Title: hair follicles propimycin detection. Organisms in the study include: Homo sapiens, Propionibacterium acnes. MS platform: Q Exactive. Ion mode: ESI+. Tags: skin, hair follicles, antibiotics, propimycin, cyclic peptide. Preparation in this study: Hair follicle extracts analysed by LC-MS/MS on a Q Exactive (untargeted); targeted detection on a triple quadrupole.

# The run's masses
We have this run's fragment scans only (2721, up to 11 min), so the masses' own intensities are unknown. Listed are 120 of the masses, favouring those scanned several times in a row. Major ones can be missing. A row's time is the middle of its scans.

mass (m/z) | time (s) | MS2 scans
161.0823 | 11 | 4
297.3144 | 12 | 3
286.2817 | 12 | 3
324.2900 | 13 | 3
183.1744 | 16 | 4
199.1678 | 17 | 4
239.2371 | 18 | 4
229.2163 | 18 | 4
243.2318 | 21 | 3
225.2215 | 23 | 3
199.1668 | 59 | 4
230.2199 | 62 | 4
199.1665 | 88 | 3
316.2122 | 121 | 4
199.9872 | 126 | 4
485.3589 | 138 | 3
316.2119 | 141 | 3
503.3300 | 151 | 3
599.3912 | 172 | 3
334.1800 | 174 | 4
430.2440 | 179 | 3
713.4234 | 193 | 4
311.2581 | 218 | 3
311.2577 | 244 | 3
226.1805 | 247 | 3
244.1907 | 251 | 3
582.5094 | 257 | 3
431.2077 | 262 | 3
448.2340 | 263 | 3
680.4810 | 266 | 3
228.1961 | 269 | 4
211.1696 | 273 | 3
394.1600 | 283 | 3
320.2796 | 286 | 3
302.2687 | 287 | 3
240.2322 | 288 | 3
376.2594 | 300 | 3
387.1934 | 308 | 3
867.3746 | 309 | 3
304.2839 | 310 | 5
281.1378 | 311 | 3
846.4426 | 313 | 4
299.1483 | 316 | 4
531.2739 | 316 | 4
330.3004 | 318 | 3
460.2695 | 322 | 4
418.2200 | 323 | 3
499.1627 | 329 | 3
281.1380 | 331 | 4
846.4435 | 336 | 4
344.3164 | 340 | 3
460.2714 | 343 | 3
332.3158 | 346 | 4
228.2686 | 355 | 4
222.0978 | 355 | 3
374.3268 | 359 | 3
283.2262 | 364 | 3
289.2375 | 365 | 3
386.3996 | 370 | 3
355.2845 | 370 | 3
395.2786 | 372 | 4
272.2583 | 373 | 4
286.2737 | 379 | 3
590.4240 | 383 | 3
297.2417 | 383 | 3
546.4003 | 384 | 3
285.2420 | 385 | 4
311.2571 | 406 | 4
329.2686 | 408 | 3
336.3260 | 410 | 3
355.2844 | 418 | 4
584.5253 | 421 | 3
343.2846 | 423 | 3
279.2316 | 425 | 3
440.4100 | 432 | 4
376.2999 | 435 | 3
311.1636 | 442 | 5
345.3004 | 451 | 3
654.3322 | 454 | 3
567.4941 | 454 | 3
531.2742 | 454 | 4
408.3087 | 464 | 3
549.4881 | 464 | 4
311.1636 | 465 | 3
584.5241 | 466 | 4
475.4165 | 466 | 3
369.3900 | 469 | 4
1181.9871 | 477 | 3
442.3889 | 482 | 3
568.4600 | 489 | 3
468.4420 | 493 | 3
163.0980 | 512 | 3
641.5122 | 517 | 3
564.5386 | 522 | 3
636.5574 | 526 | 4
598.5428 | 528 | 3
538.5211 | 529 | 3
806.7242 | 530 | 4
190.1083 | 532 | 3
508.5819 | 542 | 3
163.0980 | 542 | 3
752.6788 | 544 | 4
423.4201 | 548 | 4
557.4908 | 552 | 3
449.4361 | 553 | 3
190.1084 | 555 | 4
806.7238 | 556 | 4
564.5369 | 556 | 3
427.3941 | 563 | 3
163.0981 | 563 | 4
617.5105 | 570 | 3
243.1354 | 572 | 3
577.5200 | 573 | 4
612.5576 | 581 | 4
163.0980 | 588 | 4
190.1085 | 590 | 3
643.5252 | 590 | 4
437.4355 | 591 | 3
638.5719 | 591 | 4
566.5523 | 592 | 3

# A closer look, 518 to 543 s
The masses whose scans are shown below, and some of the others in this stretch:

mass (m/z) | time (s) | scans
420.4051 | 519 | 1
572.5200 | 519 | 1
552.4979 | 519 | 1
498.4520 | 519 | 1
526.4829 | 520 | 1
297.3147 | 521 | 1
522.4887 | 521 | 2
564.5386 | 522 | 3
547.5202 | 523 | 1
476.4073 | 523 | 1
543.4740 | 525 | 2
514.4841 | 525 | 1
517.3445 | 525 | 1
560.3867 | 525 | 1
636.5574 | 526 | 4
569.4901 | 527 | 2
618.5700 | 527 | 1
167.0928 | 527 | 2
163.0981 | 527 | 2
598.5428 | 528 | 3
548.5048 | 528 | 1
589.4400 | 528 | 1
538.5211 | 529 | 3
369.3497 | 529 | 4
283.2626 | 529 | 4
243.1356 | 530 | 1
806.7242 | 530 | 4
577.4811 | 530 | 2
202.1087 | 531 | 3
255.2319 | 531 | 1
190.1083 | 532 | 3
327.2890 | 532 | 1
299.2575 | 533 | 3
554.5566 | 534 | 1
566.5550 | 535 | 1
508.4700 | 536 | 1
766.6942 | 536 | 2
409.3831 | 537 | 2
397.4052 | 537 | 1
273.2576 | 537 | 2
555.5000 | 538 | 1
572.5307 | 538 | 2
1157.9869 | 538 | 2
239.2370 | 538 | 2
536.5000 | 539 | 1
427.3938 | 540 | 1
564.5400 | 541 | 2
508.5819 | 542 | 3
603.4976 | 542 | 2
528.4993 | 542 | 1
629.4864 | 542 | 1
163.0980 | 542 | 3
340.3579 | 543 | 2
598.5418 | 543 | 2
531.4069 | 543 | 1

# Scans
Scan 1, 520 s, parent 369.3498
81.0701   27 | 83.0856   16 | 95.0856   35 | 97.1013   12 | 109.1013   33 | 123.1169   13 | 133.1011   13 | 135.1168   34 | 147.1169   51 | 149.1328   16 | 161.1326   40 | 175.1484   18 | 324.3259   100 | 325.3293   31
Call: Composition C27H45+; not identified further. Confidence 1.00. Likely class: Steroids and steroid derivatives.
Ranked candidates: Cholesterol, CC(C)CCCC(C)C1CCC2C3CC=C4CC(O)CCC4(C)C3CCC12C as [M+H-H2O]+, p=0.29; 5-beta-cholestan-3-beta,6-beta-diol, CC(C)CCCC(C)C1CCC2C3CC(O)C4CC(O)CCC4(C)C3CCC12C as [M+H-2H2O]+, p=0.10; CC(C)CCCC(C)C1CCC2C3CCC4CC(O)CC(O)C4(C)C3CCC12C as [M+H-2H2O]+, p=0.05; 5beta-cholestane-3alpha,7alpha-diol, CC(C)CCCC(C)C1CCC2C3C(O)CC4CC(O)CCC4(C)C3CCC12C as [M+H-2H2O]+, p=0.04; 5alpha-Hydroxycholesterol, CC(C)CCCC(C)C1CCC2C3CCC4(O)CC(O)CCC4(C)C3CCC12C as [M+H-2H2O]+, p=0.03; none of these, p=0.49
Peak formulas, by exact mass: 81.0701 C6H9+; 83.0856 C6H11+; 95.0856 C7H11+; 97.1013 C7H13+; 109.1013 C8H13+; 133.1011 C10H13+; 147.1169 C11H15+; 161.1326 C12H17+; 175.1484 C13H19+

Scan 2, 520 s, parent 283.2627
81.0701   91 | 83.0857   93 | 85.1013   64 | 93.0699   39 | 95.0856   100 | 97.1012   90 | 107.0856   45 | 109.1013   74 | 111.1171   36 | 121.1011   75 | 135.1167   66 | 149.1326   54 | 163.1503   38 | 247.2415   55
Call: C18H34O2, [M+H]+: FA 18:1 or an isomer (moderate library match).
Peak formulas, by exact mass: 81.0701 C6H9+; 83.0857 C6H11+; 85.1013 C6H13+; 93.0699 C7H9+; 95.0856 C7H11+; 97.1012 C7H13+; 107.0856 C8H11+; 109.1013 C8H13+; 111.1171 C8H15+; 247.2415 C18H31+

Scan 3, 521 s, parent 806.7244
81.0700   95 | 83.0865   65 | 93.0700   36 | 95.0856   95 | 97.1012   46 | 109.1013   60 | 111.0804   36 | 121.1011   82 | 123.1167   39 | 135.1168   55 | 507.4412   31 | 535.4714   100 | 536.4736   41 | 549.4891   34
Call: Lipid: TG 47:2 (C50H92O6, [M+NH4]+).
Peak formulas, by exact mass: 81.0700 C6H9+; 83.0865 C6H11+; 93.0700 C7H9+; 95.0856 C7H11+; 97.1012 C7H13+; 109.1013 C8H13+; 111.0804 C7H11O+; 507.4412 C32H59O4+; 535.4714 C34H63O4+; 549.4891 C35H65O4+

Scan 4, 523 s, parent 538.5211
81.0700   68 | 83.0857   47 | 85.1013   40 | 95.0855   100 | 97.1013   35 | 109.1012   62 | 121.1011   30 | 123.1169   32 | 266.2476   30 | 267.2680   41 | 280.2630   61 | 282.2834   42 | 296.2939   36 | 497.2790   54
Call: Tentative formulas, best first: C34H68NO3+, score 0.51. If right, neutral C34H67NO3, [M+H]+. Under C34H68NO3+: fragments: 296.2939 C19H38NO+, 280.2630 C18H34NO+, 267.2680 C18H35O+, 266.2476 C17H32NO+, 109.1012 C8H13+, 97.1013 C7H13+, 95.0855 C7H11+, 85.1013 C6H13+, 83.0857 C6H11+, 81.0700 C6H9+.

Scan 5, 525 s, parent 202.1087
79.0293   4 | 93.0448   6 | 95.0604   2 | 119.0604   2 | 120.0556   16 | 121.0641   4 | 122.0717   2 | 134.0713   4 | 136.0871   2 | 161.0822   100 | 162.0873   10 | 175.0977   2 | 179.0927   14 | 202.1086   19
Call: Composition C10H12N5+; not identified further. Confidence 0.99.
Peak formulas, by exact mass: 93.0448 C5H5N2+; 120.0556 C6H6N3+; 134.0713 C7H8N3+; 161.0822 C8H9N4+; 202.1086 C10H12N5+ (precursor)

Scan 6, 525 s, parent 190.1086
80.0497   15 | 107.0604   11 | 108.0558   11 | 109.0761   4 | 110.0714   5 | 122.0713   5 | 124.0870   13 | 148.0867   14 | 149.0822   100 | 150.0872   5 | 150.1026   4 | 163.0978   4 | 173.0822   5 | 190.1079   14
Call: Composition C9H12N5+; not identified further. Confidence 0.97.
Peak formulas, by exact mass: 80.0497 C5H6N+; 107.0604 C6H7N2+; 108.0558 C5H6N3+; 110.0714 C5H8N3+; 122.0713 C6H8N3+; 124.0870 C6H10N3+; 148.0867 C8H10N3+; 149.0822 C7H9N4+; 173.0822 C9H9N4+; 190.1079 C9H12N5+ (precursor)

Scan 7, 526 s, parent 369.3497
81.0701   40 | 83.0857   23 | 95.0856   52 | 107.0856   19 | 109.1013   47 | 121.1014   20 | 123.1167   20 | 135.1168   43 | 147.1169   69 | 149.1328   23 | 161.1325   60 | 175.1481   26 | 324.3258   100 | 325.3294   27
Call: Fragments with one fitting formula: 161.1325 C12H17+, 147.1169 C11H15+, 109.1013 C8H13+, 107.0856 C8H11+, 95.0856 C7H11+, 83.0857 C6H11+, 81.0701 C6H9+.

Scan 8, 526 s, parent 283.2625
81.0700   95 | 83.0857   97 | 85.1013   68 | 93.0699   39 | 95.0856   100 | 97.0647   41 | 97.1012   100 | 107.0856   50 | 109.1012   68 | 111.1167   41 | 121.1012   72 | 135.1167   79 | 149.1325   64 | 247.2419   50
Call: Tentative: FA 18:1 (C18H34O2, [M+H]+). Class: fatty acid.
Peak formulas, by exact mass: 81.0700 C6H9+; 83.0857 C6H11+; 85.1013 C6H13+; 93.0699 C7H9+; 95.0856 C7H11+; 97.0647 C6H9O+; 97.1012 C7H13+; 107.0856 C8H11+; 109.1012 C8H13+; 111.1167 C8H15+; 247.2419 C18H31+

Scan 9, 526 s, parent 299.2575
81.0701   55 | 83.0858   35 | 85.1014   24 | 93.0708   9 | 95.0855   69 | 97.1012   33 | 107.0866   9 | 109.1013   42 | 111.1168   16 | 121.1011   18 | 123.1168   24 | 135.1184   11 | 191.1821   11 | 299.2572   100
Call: Tentative composition C18H35O3+. Confidence 0.78.
Peak formulas, by exact mass: 81.0701 C6H9+; 83.0858 C6H11+; 85.1014 C6H13+; 93.0708 C7H9+; 95.0855 C7H11+; 97.1012 C7H13+; 109.1013 C8H13+; 111.1168 C8H15+; 299.2572 C18H35O3+ (precursor)

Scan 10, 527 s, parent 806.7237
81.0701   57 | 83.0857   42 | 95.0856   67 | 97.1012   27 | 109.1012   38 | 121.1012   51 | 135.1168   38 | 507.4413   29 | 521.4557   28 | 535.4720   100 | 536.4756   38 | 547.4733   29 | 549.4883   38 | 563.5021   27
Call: [M+NH4]+ of TG 47:2, C50H92O6 (rule-based lipid annotation).
Peak formulas, by exact mass: 81.0701 C6H9+; 83.0857 C6H11+; 95.0856 C7H11+; 97.1012 C7H13+; 109.1012 C8H13+; 507.4413 C32H59O4+; 521.4557 C33H61O4+; 535.4720 C34H63O4+; 547.4733 C35H63O4+; 549.4883 C35H65O4+; 563.5021 C36H67O4+

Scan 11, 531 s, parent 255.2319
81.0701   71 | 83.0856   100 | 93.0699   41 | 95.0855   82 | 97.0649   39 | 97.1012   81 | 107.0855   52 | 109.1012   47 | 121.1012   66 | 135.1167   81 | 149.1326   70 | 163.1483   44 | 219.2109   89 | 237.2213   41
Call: Composition C16H31O2+; not identified further. Confidence 1.00. Likely class: Fatty Acyls.
Peak formulas, by exact mass: 81.0701 C6H9+; 83.0856 C6H11+; 93.0699 C7H9+; 95.0855 C7H11+; 97.0649 C6H9O+; 97.1012 C7H13+; 107.0855 C8H11+; 109.1012 C8H13+; 219.2109 C16H27+; 237.2213 C16H29O+

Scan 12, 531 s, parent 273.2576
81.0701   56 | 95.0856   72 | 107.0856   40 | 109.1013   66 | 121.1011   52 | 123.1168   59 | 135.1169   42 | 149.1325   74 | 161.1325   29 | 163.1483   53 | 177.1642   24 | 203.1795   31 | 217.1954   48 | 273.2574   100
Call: Composition C20H33+; not identified further. Confidence 1.00.
Peak formulas, by exact mass: 81.0701 C6H9+; 95.0856 C7H11+; 107.0856 C8H11+; 109.1013 C8H13+; 161.1325 C12H17+; 163.1483 C12H19+; 177.1642 C13H21+; 203.1795 C15H23+; 217.1954 C16H25+; 273.2574 C20H33+ (precursor)

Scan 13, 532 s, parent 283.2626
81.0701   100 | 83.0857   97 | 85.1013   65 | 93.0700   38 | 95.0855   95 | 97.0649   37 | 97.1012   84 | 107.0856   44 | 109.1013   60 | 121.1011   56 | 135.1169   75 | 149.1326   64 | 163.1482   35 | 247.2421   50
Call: C18H34O2, [M+H]+: FA 18:1 or an isomer (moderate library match). Class: fatty acid.
Peak formulas, by exact mass: 81.0701 C6H9+; 83.0857 C6H11+; 85.1013 C6H13+; 93.0700 C7H9+; 95.0855 C7H11+; 97.0649 C6H9O+; 97.1012 C7H13+; 107.0856 C8H11+; 109.1013 C8H13+; 247.2421 C18H31+

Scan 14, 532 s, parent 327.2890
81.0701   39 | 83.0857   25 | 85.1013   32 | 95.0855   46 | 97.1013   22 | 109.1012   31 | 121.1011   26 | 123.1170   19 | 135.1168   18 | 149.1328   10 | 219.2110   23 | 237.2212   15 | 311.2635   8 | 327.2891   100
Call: Tentatively the lipid MG 17:0 (C20H40O4, [M+H-H2O]+). Confidence 0.60.
Peak formulas, by exact mass: 81.0701 C6H9+; 83.0857 C6H11+; 85.1013 C6H13+; 95.0855 C7H11+; 97.1013 C7H13+; 109.1012 C8H13+; 237.2212 C16H29O+; 327.2891 C20H39O3+ (precursor)

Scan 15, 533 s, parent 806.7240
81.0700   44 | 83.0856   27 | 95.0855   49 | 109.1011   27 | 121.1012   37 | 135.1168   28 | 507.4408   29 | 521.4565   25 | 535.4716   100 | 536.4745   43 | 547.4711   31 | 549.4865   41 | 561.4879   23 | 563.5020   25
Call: triacylglycerol; TG 47:2; C50H92O6; [M+NH4]+.
Peak formulas, by exact mass: 81.0700 C6H9+; 83.0856 C6H11+; 95.0855 C7H11+; 109.1011 C8H13+; 507.4408 C32H59O4+; 521.4565 C33H61O4+; 535.4716 C34H63O4+; 547.4711 C35H63O4+; 549.4865 C35H65O4+; 561.4879 C36H65O4+; 563.5020 C36H67O4+

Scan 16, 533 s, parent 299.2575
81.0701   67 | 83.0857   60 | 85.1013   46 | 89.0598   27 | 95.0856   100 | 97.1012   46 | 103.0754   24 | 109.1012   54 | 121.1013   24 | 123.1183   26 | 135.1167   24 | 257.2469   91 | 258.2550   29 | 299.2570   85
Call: Tentative composition C18H35O3+. Confidence 0.78.
Peak formulas, by exact mass: 81.0701 C6H9+; 83.0857 C6H11+; 85.1013 C6H13+; 95.0856 C7H11+; 97.1012 C7H13+; 103.0754 C5H11O2+; 109.1012 C8H13+; 257.2469 C16H33O2+; 299.2570 C18H35O3+ (precursor)

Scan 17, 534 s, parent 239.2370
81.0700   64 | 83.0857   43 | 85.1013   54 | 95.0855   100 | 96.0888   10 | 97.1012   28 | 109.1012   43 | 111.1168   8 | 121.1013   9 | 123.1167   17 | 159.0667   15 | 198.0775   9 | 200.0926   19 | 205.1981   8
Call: Composition C16H31O+; not identified further. Confidence 1.00. Likely class: Fatty Acyls.
Peak formulas, by exact mass: 81.0700 C6H9+; 83.0857 C6H11+; 85.1013 C6H13+; 95.0855 C7H11+; 97.1012 C7H13+; 109.1012 C8H13+; 111.1168 C8H15+

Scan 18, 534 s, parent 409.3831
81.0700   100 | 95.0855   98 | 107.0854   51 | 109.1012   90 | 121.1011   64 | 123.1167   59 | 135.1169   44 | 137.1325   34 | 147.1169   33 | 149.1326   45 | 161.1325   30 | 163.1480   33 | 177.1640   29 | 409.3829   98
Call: Composition C30H49+; not identified further. Confidence 1.00.
Peak formulas, by exact mass: 81.0700 C6H9+; 95.0855 C7H11+; 107.0854 C8H11+; 109.1012 C8H13+; 137.1325 C10H17+; 147.1169 C11H15+; 161.1325 C12H17+; 163.1480 C12H19+; 177.1640 C13H21+; 409.3829 C30H49+ (precursor)

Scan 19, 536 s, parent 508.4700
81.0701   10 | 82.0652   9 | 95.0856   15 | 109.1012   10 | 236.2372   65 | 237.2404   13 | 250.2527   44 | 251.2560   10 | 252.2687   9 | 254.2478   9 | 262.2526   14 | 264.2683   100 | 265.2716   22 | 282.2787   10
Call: [M+H]+ of Cer 32:2;O2, C32H61NO3 (rule-based lipid annotation).
Peak formulas, by exact mass: 81.0701 C6H9+; 82.0652 C5H8N+; 95.0856 C7H11+; 109.1012 C8H13+; 236.2372 C16H30N+; 250.2527 C17H32N+; 252.2687 C17H34N+; 254.2478 C16H32NO+; 262.2526 C18H32N+; 264.2683 C18H34N+; 282.2787 C18H36NO+

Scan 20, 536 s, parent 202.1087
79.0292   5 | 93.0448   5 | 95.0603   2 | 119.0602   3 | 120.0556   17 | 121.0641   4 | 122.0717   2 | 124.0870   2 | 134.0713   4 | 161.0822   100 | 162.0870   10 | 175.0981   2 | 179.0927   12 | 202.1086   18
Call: Composition C10H12N5+; not identified further. Confidence 0.99.
Peak formulas, by exact mass: 79.0292 C4H3N2+; 93.0448 C5H5N2+; 120.0556 C6H6N3+; 134.0713 C7H8N3+; 161.0822 C8H9N4+; 202.1086 C10H12N5+ (precursor)

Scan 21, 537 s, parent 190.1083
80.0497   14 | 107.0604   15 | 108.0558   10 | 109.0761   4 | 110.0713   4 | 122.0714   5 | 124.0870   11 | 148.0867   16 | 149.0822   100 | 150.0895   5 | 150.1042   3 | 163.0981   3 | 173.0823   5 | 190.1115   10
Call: Composition C9H12N5+; not identified further. Confidence 0.97.
Peak formulas, by exact mass: 80.0497 C5H6N+; 107.0604 C6H7N2+; 108.0558 C5H6N3+; 110.0713 C5H8N3+; 122.0714 C6H8N3+; 124.0870 C6H10N3+; 148.0867 C8H10N3+; 149.0822 C7H9N4+; 173.0823 C9H9N4+

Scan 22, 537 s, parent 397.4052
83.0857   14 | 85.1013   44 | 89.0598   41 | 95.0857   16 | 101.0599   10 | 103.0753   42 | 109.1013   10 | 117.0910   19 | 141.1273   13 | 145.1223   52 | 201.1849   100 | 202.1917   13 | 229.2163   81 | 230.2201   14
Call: Probably FA 25:0 methyl ester, C26H52O2, as [M+H]+. Confidence 0.72.
Peak formulas, by exact mass: 83.0857 C6H11+; 85.1013 C6H13+; 95.0857 C7H11+; 101.0599 C5H9O2+; 103.0753 C5H11O2+; 109.1013 C8H13+; 117.0910 C6H13O2+; 141.1273 C9H17O+; 145.1223 C8H17O2+; 201.1849 C12H25O2+; 229.2163 C14H29O2+

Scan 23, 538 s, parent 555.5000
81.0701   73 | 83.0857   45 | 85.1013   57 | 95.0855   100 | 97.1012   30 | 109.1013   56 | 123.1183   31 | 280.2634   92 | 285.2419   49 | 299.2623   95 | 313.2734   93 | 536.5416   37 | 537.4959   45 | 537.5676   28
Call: Ion C34H67O5+, likely [M+H]+ of C34H66O5; structure open.

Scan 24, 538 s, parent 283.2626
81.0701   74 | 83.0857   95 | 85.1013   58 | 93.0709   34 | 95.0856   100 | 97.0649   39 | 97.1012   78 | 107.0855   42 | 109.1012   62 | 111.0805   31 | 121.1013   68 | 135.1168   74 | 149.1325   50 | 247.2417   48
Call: Composition C18H35O2+; not identified further. Confidence 1.00.
Peak formulas, by exact mass: 81.0701 C6H9+; 83.0857 C6H11+; 85.1013 C6H13+; 93.0709 C7H9+; 95.0856 C7H11+; 97.0649 C6H9O+; 97.1012 C7H13+; 107.0855 C8H11+; 109.1012 C8H13+; 111.0805 C7H11O+; 247.2417 C18H31+

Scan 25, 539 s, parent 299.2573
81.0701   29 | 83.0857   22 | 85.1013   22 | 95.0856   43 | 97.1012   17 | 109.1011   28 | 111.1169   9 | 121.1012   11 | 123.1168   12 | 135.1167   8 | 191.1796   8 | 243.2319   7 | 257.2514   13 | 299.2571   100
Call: Tentative composition C18H35O3+. Confidence 0.78.
Peak formulas, by exact mass: 81.0701 C6H9+; 83.0857 C6H11+; 85.1013 C6H13+; 95.0856 C7H11+; 97.1012 C7H13+; 109.1011 C8H13+; 111.1169 C8H15+; 243.2319 C15H31O2+; 299.2571 C18H35O3+ (precursor)

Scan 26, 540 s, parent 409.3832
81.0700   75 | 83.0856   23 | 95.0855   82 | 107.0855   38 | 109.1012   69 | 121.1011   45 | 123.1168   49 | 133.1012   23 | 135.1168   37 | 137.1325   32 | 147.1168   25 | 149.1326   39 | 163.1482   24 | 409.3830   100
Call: Composition C30H49+; not identified further. A better scan would help confirm this. Confidence 0.98.
Peak formulas, by exact mass: 81.0700 C6H9+; 83.0856 C6H11+; 95.0855 C7H11+; 107.0855 C8H11+; 109.1012 C8H13+; 133.1012 C10H13+; 137.1325 C10H17+; 147.1168 C11H15+; 163.1482 C12H19+; 409.3830 C30H49+ (precursor)

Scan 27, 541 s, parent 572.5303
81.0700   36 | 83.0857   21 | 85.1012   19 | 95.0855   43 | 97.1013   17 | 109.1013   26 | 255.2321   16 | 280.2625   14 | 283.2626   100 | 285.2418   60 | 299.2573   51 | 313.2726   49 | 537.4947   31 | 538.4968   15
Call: Precursor loses H2O + NH3 to 537.4947. Fragments with one fitting formula: 109.1013 C8H13+, 97.1013 C7H13+, 95.0855 C7H11+, 85.1012 C6H13+, 83.0857 C6H11+, 81.0700 C6H9+.

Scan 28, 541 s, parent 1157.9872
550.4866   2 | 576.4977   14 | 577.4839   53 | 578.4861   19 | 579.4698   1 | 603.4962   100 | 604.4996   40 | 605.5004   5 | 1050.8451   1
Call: Tentative composition C72H133O10+. This ion alone may not settle the call. Much of the strong signal is not assigned to this ion.

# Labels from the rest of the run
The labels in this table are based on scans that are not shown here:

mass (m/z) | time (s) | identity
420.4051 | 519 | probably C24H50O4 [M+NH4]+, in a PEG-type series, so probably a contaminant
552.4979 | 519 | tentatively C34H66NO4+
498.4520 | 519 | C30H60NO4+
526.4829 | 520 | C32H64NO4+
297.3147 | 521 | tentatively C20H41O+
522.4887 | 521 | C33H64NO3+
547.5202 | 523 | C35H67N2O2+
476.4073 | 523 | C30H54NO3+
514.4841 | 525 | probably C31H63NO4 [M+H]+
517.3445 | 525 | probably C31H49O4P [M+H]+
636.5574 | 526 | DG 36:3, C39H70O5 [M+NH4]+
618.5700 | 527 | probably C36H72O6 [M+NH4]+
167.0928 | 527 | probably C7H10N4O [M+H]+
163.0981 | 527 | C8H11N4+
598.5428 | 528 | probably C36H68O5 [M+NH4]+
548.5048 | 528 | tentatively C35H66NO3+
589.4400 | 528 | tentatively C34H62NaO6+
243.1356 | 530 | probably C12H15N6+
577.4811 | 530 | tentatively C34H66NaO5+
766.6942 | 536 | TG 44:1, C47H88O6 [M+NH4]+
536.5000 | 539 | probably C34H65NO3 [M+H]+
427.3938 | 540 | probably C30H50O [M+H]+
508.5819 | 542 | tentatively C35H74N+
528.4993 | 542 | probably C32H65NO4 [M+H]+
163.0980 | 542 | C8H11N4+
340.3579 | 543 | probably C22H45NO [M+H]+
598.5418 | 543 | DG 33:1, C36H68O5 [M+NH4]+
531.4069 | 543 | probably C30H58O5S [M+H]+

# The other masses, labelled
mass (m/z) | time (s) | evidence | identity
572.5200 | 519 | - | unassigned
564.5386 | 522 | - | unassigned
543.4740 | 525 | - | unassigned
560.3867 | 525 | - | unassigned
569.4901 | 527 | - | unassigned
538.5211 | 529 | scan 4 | unassigned
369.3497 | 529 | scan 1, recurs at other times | C27H45+ (perhaps background, or a peak's tail)
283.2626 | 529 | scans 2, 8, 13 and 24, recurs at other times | tentatively FA 18:1 or an isomer, C18H34O2 [M+H]+ (perhaps background, or a peak's tail)
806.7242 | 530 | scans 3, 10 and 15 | TG 47:2, C50H92O6 [M+NH4]+
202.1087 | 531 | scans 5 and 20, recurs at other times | C10H12N5+ (perhaps background, or a peak's tail)
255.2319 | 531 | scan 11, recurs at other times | C16H31O2+ (perhaps background, or a peak's tail)
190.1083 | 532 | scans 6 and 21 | C9H12N5+
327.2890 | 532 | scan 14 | tentatively MG 17:0, C20H40O4 [M+H-H2O]+
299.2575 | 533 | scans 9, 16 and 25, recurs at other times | tentatively C18H35O3+ (perhaps background, or a peak's tail)
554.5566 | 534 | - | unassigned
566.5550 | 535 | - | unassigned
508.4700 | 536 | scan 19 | Cer 32:2;O2, C32H61NO3 [M+H]+
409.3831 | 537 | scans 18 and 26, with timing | probably [M+H-H2O]+ of the molecule that gives 427.3938 (C30H50O)
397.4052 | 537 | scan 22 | likely FA 25:0 methyl ester, C26H52O2 [M+H]+
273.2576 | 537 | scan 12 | C20H33+
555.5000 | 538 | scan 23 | probably C34H66O5 [M+H]+
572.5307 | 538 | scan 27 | unassigned
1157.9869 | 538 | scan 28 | tentatively C72H133O10+ (the spectrum may be mixed)
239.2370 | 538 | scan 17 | C16H31O+
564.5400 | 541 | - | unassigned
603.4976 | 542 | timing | probably [M+Na]+ of the molecule that gives 598.5418 (DG 33:1)
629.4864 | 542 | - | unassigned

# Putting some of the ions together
- At 540 s, 2 masses probably come from one molecule, C30H50O: 427.3938 [M+H]+ and 409.3831 [M+H-H2O]+.
- At 543 s, 2 masses probably come from one molecule, DG 33:1 (C36H68O5): 598.5418 [M+NH4]+ and 603.4976 [M+Na]+.